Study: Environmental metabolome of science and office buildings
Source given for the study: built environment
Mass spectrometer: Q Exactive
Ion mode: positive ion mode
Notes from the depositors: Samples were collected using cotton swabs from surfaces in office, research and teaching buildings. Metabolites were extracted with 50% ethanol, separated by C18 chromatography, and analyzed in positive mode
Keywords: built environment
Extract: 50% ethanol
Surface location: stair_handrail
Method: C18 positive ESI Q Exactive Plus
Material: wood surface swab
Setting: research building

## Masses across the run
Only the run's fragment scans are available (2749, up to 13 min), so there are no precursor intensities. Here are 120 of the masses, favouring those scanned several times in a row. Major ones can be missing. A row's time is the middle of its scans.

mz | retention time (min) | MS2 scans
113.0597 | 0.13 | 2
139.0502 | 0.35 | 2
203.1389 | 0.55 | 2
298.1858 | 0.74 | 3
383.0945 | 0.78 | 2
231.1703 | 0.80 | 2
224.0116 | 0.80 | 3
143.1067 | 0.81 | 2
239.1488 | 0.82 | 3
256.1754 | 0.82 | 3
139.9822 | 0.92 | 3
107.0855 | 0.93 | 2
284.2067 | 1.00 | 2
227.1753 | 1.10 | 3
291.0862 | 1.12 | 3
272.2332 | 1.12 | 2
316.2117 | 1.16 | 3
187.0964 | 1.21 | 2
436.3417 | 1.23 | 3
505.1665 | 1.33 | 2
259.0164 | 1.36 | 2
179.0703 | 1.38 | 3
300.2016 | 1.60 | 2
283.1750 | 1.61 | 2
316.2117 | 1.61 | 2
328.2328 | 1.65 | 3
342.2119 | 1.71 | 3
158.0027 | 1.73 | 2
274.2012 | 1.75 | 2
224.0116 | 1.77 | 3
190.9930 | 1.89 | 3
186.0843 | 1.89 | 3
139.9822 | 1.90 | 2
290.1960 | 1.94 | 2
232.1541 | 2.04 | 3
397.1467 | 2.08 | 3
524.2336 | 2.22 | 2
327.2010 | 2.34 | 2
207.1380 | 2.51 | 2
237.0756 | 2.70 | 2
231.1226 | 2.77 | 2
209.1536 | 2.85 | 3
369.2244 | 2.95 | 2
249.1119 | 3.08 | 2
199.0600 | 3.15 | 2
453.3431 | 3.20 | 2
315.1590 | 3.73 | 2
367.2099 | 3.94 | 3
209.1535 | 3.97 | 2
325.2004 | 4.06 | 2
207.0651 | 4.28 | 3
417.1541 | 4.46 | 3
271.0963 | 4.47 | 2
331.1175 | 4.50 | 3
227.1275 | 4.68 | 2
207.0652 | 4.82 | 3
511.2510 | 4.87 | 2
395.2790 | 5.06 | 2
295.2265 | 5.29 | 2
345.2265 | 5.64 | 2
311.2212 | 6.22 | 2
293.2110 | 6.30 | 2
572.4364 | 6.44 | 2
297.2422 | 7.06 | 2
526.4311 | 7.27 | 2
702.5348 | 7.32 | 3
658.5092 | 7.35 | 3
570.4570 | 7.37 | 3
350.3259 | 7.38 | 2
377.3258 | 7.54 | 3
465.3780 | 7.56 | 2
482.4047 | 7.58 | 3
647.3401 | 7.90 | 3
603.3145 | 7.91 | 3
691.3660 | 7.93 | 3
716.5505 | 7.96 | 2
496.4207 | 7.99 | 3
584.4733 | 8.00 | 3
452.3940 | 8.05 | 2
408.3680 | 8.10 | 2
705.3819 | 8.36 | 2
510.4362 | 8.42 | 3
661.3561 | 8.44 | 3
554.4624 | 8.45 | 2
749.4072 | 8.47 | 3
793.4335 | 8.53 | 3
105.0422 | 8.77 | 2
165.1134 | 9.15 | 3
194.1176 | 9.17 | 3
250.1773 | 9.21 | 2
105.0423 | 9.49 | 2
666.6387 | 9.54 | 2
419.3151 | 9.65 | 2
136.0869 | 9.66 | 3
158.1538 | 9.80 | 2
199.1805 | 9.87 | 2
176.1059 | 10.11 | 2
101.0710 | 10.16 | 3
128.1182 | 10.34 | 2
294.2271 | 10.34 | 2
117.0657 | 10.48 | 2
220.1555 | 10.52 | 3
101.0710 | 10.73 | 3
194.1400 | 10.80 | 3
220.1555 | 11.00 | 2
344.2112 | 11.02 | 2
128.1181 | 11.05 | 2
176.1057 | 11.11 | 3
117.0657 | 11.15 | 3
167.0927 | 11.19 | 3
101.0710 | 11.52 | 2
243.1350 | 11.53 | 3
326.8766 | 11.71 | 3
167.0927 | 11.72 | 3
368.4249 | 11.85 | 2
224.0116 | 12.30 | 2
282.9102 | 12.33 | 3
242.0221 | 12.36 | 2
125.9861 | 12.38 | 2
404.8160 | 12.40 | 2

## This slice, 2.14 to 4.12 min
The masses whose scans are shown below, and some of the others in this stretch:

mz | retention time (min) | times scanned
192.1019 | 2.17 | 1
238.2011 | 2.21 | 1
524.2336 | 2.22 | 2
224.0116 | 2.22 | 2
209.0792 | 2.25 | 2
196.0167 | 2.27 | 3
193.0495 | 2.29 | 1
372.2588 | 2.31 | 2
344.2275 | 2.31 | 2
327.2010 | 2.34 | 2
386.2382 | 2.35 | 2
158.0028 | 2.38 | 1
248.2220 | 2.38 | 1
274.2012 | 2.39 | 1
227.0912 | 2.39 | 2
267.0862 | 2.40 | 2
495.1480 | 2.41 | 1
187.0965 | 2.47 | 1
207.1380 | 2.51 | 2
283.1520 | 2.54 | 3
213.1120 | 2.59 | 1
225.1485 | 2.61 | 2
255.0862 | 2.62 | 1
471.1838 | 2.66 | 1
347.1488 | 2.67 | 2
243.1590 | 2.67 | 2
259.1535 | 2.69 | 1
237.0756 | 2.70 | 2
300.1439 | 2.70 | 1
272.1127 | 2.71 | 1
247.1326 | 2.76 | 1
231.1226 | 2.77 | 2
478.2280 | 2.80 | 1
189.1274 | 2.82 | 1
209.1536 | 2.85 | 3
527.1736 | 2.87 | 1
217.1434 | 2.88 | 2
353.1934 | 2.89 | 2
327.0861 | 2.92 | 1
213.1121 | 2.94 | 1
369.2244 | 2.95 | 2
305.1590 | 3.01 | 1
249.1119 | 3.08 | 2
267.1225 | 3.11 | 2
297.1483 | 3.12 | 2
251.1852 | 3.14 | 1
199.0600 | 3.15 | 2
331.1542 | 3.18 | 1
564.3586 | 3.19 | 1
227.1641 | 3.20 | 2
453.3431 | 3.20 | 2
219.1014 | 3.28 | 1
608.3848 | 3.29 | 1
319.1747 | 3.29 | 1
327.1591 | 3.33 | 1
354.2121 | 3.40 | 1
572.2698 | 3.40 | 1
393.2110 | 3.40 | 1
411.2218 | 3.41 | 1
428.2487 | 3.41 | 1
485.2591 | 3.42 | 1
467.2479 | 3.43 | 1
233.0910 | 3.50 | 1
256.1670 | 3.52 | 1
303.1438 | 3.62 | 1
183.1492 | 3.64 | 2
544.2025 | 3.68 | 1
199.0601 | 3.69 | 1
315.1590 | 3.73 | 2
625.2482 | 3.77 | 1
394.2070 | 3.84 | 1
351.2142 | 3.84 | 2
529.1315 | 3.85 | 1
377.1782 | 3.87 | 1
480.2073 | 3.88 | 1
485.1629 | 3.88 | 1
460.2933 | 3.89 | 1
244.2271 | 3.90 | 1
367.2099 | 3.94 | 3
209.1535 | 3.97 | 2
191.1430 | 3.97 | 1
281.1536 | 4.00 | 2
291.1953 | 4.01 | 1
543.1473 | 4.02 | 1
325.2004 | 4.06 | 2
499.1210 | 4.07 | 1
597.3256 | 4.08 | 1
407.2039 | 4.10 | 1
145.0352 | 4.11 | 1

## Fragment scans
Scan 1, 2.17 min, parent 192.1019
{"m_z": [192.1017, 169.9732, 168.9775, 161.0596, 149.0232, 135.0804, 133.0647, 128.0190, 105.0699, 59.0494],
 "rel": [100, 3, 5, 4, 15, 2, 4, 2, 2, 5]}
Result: Ion formula probably C11H14NO2+.

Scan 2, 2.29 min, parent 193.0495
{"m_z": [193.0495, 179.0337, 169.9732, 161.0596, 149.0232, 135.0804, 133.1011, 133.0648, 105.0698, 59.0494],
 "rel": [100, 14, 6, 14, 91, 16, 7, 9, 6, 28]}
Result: Ion formula probably C10H9O4+. Confidence 0.78.
Annotated peaks: 105.0698: C8H9+ loss of C2O4; 149.0232: C8H5O3+ loss of C2H4O; 179.0337: C9H7O4+ loss of CH2; 193.0495: C10H9O4+ precursor

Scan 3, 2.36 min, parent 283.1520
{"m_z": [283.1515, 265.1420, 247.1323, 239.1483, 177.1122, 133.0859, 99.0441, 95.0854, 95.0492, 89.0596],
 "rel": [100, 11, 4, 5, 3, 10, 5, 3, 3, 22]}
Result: Precursor loses H2O to 265.1420. Small ions: 133.0859 C6H13O3+, 99.0441 C5H7O2+, 95.0854 C7H11+, 89.0596 C4H9O2+. Possible markers: 133.0859 (polyethylene glycol unit), 89.0596 (polyethylene glycol unit).

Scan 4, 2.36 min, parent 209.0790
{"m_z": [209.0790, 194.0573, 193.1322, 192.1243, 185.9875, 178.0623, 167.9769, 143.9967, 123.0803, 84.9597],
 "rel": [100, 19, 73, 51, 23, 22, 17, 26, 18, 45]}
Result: Small ions: 123.0803 C8H11O+.

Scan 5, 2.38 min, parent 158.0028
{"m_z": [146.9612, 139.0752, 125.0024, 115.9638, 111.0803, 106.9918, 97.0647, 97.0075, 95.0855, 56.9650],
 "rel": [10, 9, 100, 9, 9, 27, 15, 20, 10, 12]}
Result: No annotation.

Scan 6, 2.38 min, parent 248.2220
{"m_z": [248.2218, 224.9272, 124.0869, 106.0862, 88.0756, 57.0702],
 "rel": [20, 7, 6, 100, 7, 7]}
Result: Likely formula C13H29NO3 ([M+H]+, ion C13H30NO3+). Confidence 0.82.
Annotated peaks: 57.0702: C4H9+ loss of C9H21NO3; 88.0756: C4H10NO+ loss of C9H20O2; 106.0862: C4H12NO2+ loss of C9H18O; 248.2218: C13H30NO3+ precursor

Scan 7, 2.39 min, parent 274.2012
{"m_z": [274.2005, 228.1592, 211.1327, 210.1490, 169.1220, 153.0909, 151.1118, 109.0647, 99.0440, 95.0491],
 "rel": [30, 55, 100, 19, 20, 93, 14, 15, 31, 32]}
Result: Ion formula probably C14H28NO4+. Confidence 0.81.
Annotated peaks: 95.0491: C6H7O+; 99.0440: C5H7O2+ loss of C9H21NO2; 109.0647: C7H9O+; 169.1220: C10H17O2+ loss of C4H11NO2; 210.1490: C12H20NO2+; 211.1327: C12H19O3+; 228.1592: C12H22NO3+ loss of C2H6O; 274.2005: C14H28NO4+ precursor

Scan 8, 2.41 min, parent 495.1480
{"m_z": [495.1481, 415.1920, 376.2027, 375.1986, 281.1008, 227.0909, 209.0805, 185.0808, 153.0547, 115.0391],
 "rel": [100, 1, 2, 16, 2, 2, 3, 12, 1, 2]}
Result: Small ions: 153.0547 C8H9O3+, 115.0391 C5H7O3+.

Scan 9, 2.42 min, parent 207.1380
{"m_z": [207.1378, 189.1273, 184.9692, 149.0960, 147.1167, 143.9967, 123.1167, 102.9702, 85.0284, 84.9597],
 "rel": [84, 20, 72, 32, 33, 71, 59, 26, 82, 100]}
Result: Composition C13H19O2+; not identified further. Confidence 1.00.
Annotated peaks: 85.0284: C4H5O2+ loss of C9H14; 123.1167: C9H15+ loss of C4H4O2; 147.1167: C11H15+ loss of C2H4O2; 149.0960: C10H13O+ loss of C3H6O; 189.1273: C13H17O+ loss of H2O; 207.1378: C13H19O2+ precursor

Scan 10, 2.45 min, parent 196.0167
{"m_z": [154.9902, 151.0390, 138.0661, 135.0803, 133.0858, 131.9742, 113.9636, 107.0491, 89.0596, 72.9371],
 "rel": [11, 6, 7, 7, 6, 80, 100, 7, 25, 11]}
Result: Reads as iron adduct ion (FeC6H10N3O+). Confidence 0.73.

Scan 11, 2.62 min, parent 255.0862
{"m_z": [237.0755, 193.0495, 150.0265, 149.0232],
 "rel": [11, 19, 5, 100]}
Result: Likely formula C12H14O6 ([M+H]+, ion C12H15O6+). Confidence 0.99.
Annotated peaks: 149.0232: C8H5O3+ loss of C4H10O3; 193.0495: C10H9O4+ loss of C2H6O2; 237.0755: C12H13O5+ loss of H2O
Possible structures for C12H14O6 [M+H]+ (probability): Bis(2-Hydroxyethyl) terephthalate, O=C(OCCO)c1ccc(C(=O)OCCO)cc1 (0.36); not listed (0.64)

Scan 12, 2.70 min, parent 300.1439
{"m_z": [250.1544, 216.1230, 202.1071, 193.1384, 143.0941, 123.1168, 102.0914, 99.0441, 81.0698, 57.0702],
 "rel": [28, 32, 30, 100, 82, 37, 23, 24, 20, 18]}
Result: Small ions: 123.1168 C9H15+, 102.0914 C5H12NO+, 99.0441 C5H7O2+, 81.0698 C6H9+, 57.0702 C4H9+.

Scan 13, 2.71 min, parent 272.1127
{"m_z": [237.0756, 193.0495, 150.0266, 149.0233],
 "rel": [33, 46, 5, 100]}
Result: Composition C12H18NO6+; not identified further. Confidence 1.00.
Annotated peaks: 149.0233: C8H5O3+; 193.0495: C10H9O4+; 237.0756: C12H13O5+ loss of H2O + NH3

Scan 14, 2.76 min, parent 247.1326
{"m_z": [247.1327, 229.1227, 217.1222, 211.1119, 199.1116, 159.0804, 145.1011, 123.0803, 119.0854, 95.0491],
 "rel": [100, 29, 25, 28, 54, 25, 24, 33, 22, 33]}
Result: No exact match. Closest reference: Dihydroartemisinin, CC1CCC2C(C)C(O)OC3OC4(C)CCC1C32OO4 ([M+H-2H2O]+ 249.1485), shifted by -2.0157 (-H2). That gives C15H19O3+. Treat the relationship as a lead only.
Annotated peaks: 95.0491: C6H7O+ loss of C9H12O2; 119.0854: C9H11+ loss of C6H8O3; 123.0803: C8H11O+ loss of C7H8O2; 145.1011: C11H13+ loss of C4H6O3; 159.0804: C11H11O+ loss of C4H8O2; 211.1119: C15H15O+ loss of 2 H2O; 229.1227: C15H17O2+ loss of H2O; 247.1327: C15H19O3+ precursor

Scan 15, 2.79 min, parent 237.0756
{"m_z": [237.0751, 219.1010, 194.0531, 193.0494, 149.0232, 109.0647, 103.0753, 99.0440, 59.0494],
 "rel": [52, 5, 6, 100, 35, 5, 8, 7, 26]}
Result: Comes out with scan 11, and together they fit one molecule, C12H14O6, as [M+H]+ there and [M+H-H2O]+ here. That would make the ion C12H13O5+.
Annotated peaks: 59.0494: C3H7O+ loss of C9H6O4; 99.0440: C5H7O2+ loss of C7H6O3; 109.0647: C7H9O+ loss of C5H4O4; 149.0232: C8H5O3+ loss of C4H8O2; 193.0494: C10H9O4+ loss of C2H4O; 237.0751: C12H13O5+ precursor

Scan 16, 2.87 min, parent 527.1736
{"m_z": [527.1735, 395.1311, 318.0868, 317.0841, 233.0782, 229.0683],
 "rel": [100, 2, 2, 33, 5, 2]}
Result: Level 3: related to the [M+Na]+ ion of 3-[4-(beta-D-Glucopyranosyloxy)-3,5-dimethoxyphenyl]-2-propen-1-yl beta-D-glucopyranoside, COc1cc(C=CCOC2OC(CO)C(O)C(O)C2O)cc(OC)c1OC1OC(CO)C(O)C(O)C1O, with -CH2O (-30.0106 Da). Ion C22H32NaO13+, neutral C22H32O13. The link is tentative.
Annotated peaks: 229.0683: C8H14NaO6+; 233.0782: C11H14NaO4+; 317.0841: C11H18NaO9+; 395.1311: C17H24NaO9+ loss of C5H8O4; 527.1735: C22H32NaO13+ precursor

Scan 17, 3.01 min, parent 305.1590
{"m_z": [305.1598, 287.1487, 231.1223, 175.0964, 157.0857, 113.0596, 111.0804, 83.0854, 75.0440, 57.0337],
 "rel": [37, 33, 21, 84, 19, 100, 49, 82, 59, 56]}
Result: Ion formula probably C14H25O7+. Confidence 0.70.
Annotated peaks: 57.0337: C3H5O+; 75.0440: C3H7O2+; 83.0854: C6H11+; 111.0804: C7H11O+ loss of C7H14O6; 113.0596: C6H9O2+ loss of C8H16O5; 157.0857: C8H13O3+ loss of C6H12O4; 175.0964: C8H15O4+ loss of C6H10O3; 231.1223: C11H19O5+ loss of C3H6O2; 287.1487: C14H23O6+ loss of H2O; 305.1598: C14H25O7+ precursor

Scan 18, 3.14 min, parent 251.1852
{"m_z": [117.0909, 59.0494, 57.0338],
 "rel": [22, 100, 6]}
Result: Likely formula C12H26O5 ([M+H]+, ion C12H27O5+). Confidence 0.99.
Annotated peaks: 57.0338: C3H5O+; 59.0494: C3H7O+ loss of C9H20O4; 117.0909: C6H13O2+ loss of C6H14O3
Possible structures for C12H26O5 [M+H]+ (probability): Tetrapropylene glycol, CC(O)COC(C)COC(C)COC(C)CO (0.48); CC(O)COCC(C)OC(C)COCC(C)O (0.05); 1-[2-[2-(2-hydroxypropoxy)propoxy]propoxy]propan-2-ol, CC(O)COCC(C)OCC(C)OCC(C)O (0.04); CC(O)COC(C)COCC(C)OCC(C)O (0.04); not listed (0.39)

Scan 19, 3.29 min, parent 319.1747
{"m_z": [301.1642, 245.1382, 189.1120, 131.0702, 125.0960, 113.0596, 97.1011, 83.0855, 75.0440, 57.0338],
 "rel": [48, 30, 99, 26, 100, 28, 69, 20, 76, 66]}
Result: Ion formula probably C15H27O7+.
Annotated peaks: 57.0338: C3H5O+; 75.0440: C3H7O2+; 83.0855: C6H11+; 97.1011: C7H13+; 113.0596: C6H9O2+; 125.0960: C8H13O+ loss of C7H14O6; 131.0702: C6H11O3+ loss of C9H16O4; 189.1120: C9H17O4+ loss of C6H10O3; 245.1382: C12H21O5+ loss of C3H6O2; 301.1642: C15H25O6+ loss of H2O

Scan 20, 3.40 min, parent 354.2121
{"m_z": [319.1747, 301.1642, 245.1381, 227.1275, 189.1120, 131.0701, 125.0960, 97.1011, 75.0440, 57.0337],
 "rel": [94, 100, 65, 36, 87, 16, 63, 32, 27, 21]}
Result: Likely formula C15H28O8 ([M+NH4]+, ion C15H32NO8+). Confidence 1.00.
Annotated peaks: 57.0337: C3H5O+; 75.0440: C3H7O2+; 97.1011: C7H13+; 125.0960: C8H13O+; 131.0701: C6H11O3+; 189.1120: C9H17O4+ loss of C6H15NO4; 227.1275: C12H19O4+; 245.1381: C12H21O5+; 301.1642: C15H25O6+ loss of 2 H2O + NH3; 319.1747: C15H27O7+ loss of H2O + NH3
Possible structures for C15H28O8 [M+NH4]+ (probability): bis(2,3-dihydroxypropyl) nonanedioate, O=C(CCCCCCCC(=O)OCC(O)CO)OCC(O)CO (0.10); O=C(O)CCCCCCCC(=O)OCC(O)COCC(O)CO (in silico) (0.05); not listed (0.85)

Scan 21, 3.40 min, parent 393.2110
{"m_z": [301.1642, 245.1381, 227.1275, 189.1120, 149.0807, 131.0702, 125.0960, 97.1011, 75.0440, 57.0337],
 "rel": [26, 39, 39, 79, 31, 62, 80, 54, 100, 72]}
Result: Composition C18H33O9+; not identified further. Confidence 0.96.
Annotated peaks: 57.0337: C3H5O+; 75.0440: C3H7O2+; 97.1011: C7H13+; 125.0960: C8H13O+; 131.0702: C6H11O3+; 149.0807: C6H13O4+; 189.1120: C9H17O4+; 227.1275: C12H19O4+ loss of C6H14O5; 245.1381: C12H21O5+ loss of C6H12O4; 301.1642: C15H25O6+ loss of C3H8O3

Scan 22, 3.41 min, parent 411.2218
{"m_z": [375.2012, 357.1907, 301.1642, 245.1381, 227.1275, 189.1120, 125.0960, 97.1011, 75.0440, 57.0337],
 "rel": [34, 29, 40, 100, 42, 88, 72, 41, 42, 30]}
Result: Likely formula C18H34O10 ([M+H]+, ion C18H35O10+). Confidence 0.97.
Annotated peaks: 57.0337: C3H5O+; 75.0440: C3H7O2+; 97.1011: C7H13+; 125.0960: C8H13O+; 189.1120: C9H17O4+; 245.1381: C12H21O5+ loss of C6H14O5; 301.1642: C15H25O6+; 357.1907: C18H29O7+ loss of 3 H2O; 375.2012: C18H31O8+ loss of 2 H2O

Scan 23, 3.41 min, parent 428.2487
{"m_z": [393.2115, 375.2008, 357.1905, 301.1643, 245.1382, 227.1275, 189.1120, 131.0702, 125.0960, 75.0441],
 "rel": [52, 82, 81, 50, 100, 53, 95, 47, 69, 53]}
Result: Elutes with scan 22, and together they fit one molecule, C18H34O10, as [M+H]+ there and [M+NH4]+ here. That would make the ion C18H38NO10+.
Annotated peaks: 75.0441: C3H7O2+; 125.0960: C8H13O+; 131.0702: C6H11O3+; 189.1120: C9H17O4+; 227.1275: C12H19O4+; 301.1643: C15H25O6+; 357.1905: C18H29O7+; 375.2008: C18H31O8+ loss of 2 H2O + NH3; 393.2115: C18H33O9+ loss of H2O + NH3
Possible structures for C18H34O10 [M+NH4]+ (probability): O=C(O)CCCCC(=O)OCCOCCOCCOCCOCCOCCO (0.29); not listed (0.71)

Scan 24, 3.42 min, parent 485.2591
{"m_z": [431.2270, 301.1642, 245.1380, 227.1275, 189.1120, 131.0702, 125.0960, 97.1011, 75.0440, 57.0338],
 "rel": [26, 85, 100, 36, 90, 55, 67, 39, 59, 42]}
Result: Ion formula probably C21H41O12+. Confidence 0.58.
Annotated peaks: 57.0338: C3H5O+; 75.0440: C3H7O2+; 97.1011: C7H13+; 125.0960: C8H13O+; 131.0702: C6H11O3+; 189.1120: C9H17O4+; 227.1275: C12H19O4+; 245.1380: C12H21O5+; 431.2270: C21H35O9+ loss of 3 H2O
Possible structures for C21H40O12 [M+H]+ (probability): COCC(OC)C(OC1OC(COC)C(OC)C(OC)C1OC)C(OC)C(OC)C(=O)OC (0.21); COCC1OC(OCC(OC)C(OC)C(OC)C(OC)C(=O)OC)C(OC)C(OC)C1OC (0.12); not listed (0.67)

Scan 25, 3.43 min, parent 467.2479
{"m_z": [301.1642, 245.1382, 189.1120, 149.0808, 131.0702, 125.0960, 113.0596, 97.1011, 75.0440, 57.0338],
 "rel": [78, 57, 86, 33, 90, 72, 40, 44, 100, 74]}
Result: Ion formula probably C21H39O11+. Confidence 0.59.
Annotated peaks: 57.0338: C3H5O+; 75.0440: C3H7O2+; 97.1011: C7H13+; 113.0596: C6H9O2+; 125.0960: C8H13O+; 131.0702: C6H11O3+; 149.0808: C6H13O4+; 189.1120: C9H17O4+; 245.1382: C12H21O5+; 301.1642: C15H25O6+ loss of C6H14O5
Possible structures for C21H38O11 [M+H]+ (probability): C=CCOCC(COCC(O)COC(CO)COCC1CO1)OCC(O)COCC1CO1 (0.31); not listed (0.69)

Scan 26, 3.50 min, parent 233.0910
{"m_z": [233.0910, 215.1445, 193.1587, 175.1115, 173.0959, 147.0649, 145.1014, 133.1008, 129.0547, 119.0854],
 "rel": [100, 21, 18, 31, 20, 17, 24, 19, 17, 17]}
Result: Composition C8H19NaO4P+; not identified further. This ion alone may not settle the call.

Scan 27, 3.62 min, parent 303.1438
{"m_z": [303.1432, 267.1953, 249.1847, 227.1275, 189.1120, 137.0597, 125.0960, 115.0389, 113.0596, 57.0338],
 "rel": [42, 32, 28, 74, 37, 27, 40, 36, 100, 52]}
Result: Composition C14H23O7+; not identified further. Confidence 0.96.
Annotated peaks: 57.0338: C3H5O+; 113.0596: C6H9O2+ loss of C8H14O5; 115.0389: C5H7O3+ loss of C9H16O4; 125.0960: C8H13O+ loss of C6H10O6; 137.0597: C8H9O2+ loss of C6H14O5; 189.1120: C9H17O4+ loss of C5H6O3; 227.1275: C12H19O4+ loss of C2H4O3; 303.1432: C14H23O7+ precursor

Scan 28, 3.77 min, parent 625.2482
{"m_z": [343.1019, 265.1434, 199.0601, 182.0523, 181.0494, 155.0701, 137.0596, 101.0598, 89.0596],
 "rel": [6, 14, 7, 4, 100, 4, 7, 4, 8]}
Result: Likely formula C30H40O14 ([M+H]+, ion C30H41O14+). Confidence 0.94.
Annotated peaks: 89.0596: C4H9O2+; 101.0598: C5H9O2+; 137.0596: C8H9O2+; 155.0701: C8H11O3+; 181.0494: C9H9O4+; 199.0601: C9H11O5+; 265.1434: C15H21O4+; 343.1019: C15H19O9+
Possible structures for C30H40O14 [M+H]+ (probability): COc1cc(C(=O)OCC2OC(OC3CC4(C)COC(C)(C3)C4(O)C=CC(C)=CC(=O)O)C(O)C(O)C2O)cc(OC)c1O (0.22); not listed (0.78)

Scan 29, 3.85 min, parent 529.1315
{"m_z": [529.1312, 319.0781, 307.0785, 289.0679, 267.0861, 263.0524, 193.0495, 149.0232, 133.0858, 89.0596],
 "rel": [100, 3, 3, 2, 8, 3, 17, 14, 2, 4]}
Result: Likely formula C24H26O12 ([M+Na]+, ion C24H26NaO12+). Confidence 0.99.
Annotated peaks: 89.0596: C4H9O2+; 133.0858: C6H13O3+; 149.0232: C8H5O3+; 193.0495: C10H9O4+; 263.0524: C11H12NaO6+; 267.0861: C13H15O6+; 289.0679: C13H14NaO6+; 307.0785: C13H16NaO7+; 319.0781: C14H16NaO7+; 529.1312: C24H26NaO12+ precursor

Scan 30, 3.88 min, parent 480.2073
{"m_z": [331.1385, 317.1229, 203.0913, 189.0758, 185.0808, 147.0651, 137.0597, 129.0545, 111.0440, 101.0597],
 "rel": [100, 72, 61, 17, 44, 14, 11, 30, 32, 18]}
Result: Likely formula C20H30O12 ([M+NH4]+, ion C20H34NO12+). Confidence 0.99. Class: Glycerolipids.
Annotated peaks: 101.0597: C5H9O2+; 111.0440: C6H7O2+; 129.0545: C6H9O3+; 137.0597: C8H9O2+; 147.0651: C6H11O4+; 185.0808: C9H13O4+; 189.0758: C8H13O5+; 203.0913: C9H15O5+; 317.1229: C14H21O8+ loss of C6H13NO4; 331.1385: C15H23O8+ loss of C5H11NO4

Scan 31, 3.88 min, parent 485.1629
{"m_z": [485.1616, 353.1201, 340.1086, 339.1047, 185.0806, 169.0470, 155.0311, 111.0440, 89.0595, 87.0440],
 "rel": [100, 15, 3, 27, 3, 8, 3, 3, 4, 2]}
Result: Appears at about the same time as scan 30, and together they fit one molecule, C20H30O12, as [M+NH4]+ there and [M+Na]+ here. The ion is then C20H30NaO12+.
Annotated peaks: 87.0440: C4H7O2+; 89.0595: C4H9O2+; 111.0440: C6H7O2+; 155.0311: C5H8NaO4+; 169.0470: C6H10NaO4+; 185.0806: C9H13O4+; 339.1047: C14H20NaO8+ loss of C6H10O4; 353.1201: C15H22NaO8+ loss of C5H8O4; 485.1616: C20H30NaO12+ precursor

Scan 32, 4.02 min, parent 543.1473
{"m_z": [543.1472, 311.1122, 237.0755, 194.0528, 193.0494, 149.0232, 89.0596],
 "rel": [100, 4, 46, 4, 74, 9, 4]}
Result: Ion formula probably C25H28NaO12+. Confidence 0.51.
Annotated peaks: 89.0596: C4H9O2+; 149.0232: C8H5O3+; 193.0494: C10H9O4+; 237.0755: C12H13O5+; 311.1122: C15H19O7+; 543.1472: C25H28NaO12+ precursor

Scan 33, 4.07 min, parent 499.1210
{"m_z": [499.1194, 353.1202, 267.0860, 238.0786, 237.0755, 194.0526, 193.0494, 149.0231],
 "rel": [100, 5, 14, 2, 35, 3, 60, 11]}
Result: Ion formula probably C23H24NaO11+. Confidence 0.51.
Annotated peaks: 149.0231: C8H5O3+; 193.0494: C10H9O4+; 237.0755: C12H13O5+; 267.0860: C13H15O6+; 499.1194: C23H24NaO11+ precursor

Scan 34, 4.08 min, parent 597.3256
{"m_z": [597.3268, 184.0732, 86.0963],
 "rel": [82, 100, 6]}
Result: Small ions: 86.0963 C5H12N+. Formula candidates: C30H46N4NaO7+, score 0.17.

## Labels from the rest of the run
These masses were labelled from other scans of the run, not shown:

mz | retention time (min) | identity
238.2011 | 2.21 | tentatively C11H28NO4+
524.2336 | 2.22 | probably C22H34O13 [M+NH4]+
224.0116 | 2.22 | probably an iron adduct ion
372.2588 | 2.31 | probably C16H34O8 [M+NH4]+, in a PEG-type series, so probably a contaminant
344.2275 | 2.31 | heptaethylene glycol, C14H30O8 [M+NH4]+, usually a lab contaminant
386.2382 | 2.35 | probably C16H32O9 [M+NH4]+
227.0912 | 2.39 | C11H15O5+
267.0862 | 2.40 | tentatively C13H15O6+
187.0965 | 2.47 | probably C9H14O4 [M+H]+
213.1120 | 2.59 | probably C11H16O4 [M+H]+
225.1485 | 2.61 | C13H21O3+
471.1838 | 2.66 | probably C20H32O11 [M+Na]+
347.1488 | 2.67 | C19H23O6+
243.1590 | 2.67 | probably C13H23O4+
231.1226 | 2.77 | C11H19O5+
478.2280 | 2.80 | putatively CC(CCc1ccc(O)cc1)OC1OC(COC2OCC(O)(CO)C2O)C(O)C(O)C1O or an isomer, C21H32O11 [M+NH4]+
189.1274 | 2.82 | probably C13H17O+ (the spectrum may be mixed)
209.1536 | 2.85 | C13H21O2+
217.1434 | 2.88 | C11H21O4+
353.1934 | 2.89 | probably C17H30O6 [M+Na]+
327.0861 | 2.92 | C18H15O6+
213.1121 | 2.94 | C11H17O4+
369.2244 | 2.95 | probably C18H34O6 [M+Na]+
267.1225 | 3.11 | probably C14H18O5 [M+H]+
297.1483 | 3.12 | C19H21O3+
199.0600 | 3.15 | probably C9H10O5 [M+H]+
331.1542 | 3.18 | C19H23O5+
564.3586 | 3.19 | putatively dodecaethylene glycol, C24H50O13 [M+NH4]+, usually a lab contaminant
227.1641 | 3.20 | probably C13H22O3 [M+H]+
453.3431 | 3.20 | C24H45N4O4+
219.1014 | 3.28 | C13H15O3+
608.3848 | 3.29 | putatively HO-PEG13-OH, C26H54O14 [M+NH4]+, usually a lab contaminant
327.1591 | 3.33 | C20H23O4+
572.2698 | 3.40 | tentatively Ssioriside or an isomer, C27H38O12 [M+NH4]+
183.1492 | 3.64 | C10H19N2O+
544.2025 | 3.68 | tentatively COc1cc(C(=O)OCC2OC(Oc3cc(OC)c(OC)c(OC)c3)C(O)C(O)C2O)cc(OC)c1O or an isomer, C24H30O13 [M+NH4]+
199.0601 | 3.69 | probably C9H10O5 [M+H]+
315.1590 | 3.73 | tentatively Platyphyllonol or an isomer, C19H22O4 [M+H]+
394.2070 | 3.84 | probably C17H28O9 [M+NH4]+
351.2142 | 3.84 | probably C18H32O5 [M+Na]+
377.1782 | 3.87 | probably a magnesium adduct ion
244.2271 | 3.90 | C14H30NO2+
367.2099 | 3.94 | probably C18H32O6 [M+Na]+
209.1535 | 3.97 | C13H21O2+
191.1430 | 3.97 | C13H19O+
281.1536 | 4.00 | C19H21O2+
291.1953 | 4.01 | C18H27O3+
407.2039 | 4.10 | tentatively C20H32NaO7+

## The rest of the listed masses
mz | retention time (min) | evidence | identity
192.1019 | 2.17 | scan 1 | tentatively C11H14NO2+
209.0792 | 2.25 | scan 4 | no label
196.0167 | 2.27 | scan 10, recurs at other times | probably an iron adduct ion (perhaps background, or a peak's tail)
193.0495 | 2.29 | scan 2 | tentatively C10H9O4+
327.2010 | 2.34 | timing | probably [M+H]+ of the molecule that gives 344.2275 (heptaethylene glycol), usually a lab contaminant
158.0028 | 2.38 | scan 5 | no label
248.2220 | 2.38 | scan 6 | probably C13H29NO3 [M+H]+
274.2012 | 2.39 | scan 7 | tentatively C14H28NO4+
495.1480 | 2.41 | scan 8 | no label
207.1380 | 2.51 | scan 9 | C13H19O2+
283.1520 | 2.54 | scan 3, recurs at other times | no label (perhaps background, or a peak's tail)
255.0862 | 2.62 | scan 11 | probably C12H14O6 [M+H]+
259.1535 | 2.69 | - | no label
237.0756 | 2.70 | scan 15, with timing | probably [M+H-H2O]+ of the molecule that gives 255.0862 (C12H14O6)
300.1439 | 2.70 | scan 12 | no label
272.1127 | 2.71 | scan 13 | C12H18NO6+
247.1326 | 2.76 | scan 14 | C15H19O3+
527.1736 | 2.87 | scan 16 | probably C22H32O13 [M+Na]+
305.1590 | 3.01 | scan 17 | tentatively C14H25O7+
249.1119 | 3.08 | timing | probably [M+H-H2O]+ of the molecule that gives 267.1225 (C14H18O5)
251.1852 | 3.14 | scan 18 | probably C12H26O5 [M+H]+
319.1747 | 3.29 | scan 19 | tentatively C15H27O7+
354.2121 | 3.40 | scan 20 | probably C15H28O8 [M+NH4]+
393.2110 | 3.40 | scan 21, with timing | probably [M+H-H2O]+ of the molecule that gives 411.2218 (C18H34O10)
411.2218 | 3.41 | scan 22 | probably C18H34O10 [M+H]+
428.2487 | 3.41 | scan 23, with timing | probably [M+NH4]+ of the molecule that gives 411.2218 (C18H34O10)
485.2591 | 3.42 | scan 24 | tentatively C21H41O12+
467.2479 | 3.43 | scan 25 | tentatively C21H39O11+
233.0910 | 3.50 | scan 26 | probably C8H19NaO4P+
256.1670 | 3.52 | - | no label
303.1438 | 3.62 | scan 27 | C14H23O7+
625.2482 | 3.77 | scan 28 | probably C30H40O14 [M+H]+
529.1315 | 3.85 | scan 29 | probably C24H26O12 [M+Na]+
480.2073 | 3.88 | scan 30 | probably C20H30O12 [M+NH4]+
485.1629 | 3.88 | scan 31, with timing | probably [M+Na]+ of the molecule that gives 480.2073 (C20H30O12)
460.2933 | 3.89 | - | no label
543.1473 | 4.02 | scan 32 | tentatively C25H28NaO12+
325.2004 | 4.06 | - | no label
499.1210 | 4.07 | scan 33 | tentatively C23H24NaO11+
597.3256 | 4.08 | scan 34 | no label
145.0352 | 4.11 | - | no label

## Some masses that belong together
- At 2.31 min, 2 masses probably come from one molecule, heptaethylene glycol (C14H30O8), usually a lab contaminant: 344.2275 [M+NH4]+ and 327.2010 [M+H]+.
- At 2.62 min, 2 masses probably come from one molecule, C12H14O6: 255.0862 [M+H]+ and 237.0756 [M+H-H2O]+.
- At 3.11 min, 2 masses probably come from one molecule, C14H18O5: 267.1225 [M+H]+ and 249.1119 [M+H-H2O]+.
- At 3.41 min, 3 masses probably come from one molecule, C18H34O10: 411.2218 [M+H]+, 428.2487 [M+NH4]+ and 393.2110 [M+H-H2O]+.
- At 3.88 min, 2 masses probably come from one molecule, C20H30O12: 480.2073 [M+NH4]+ and 485.1629 [M+Na]+.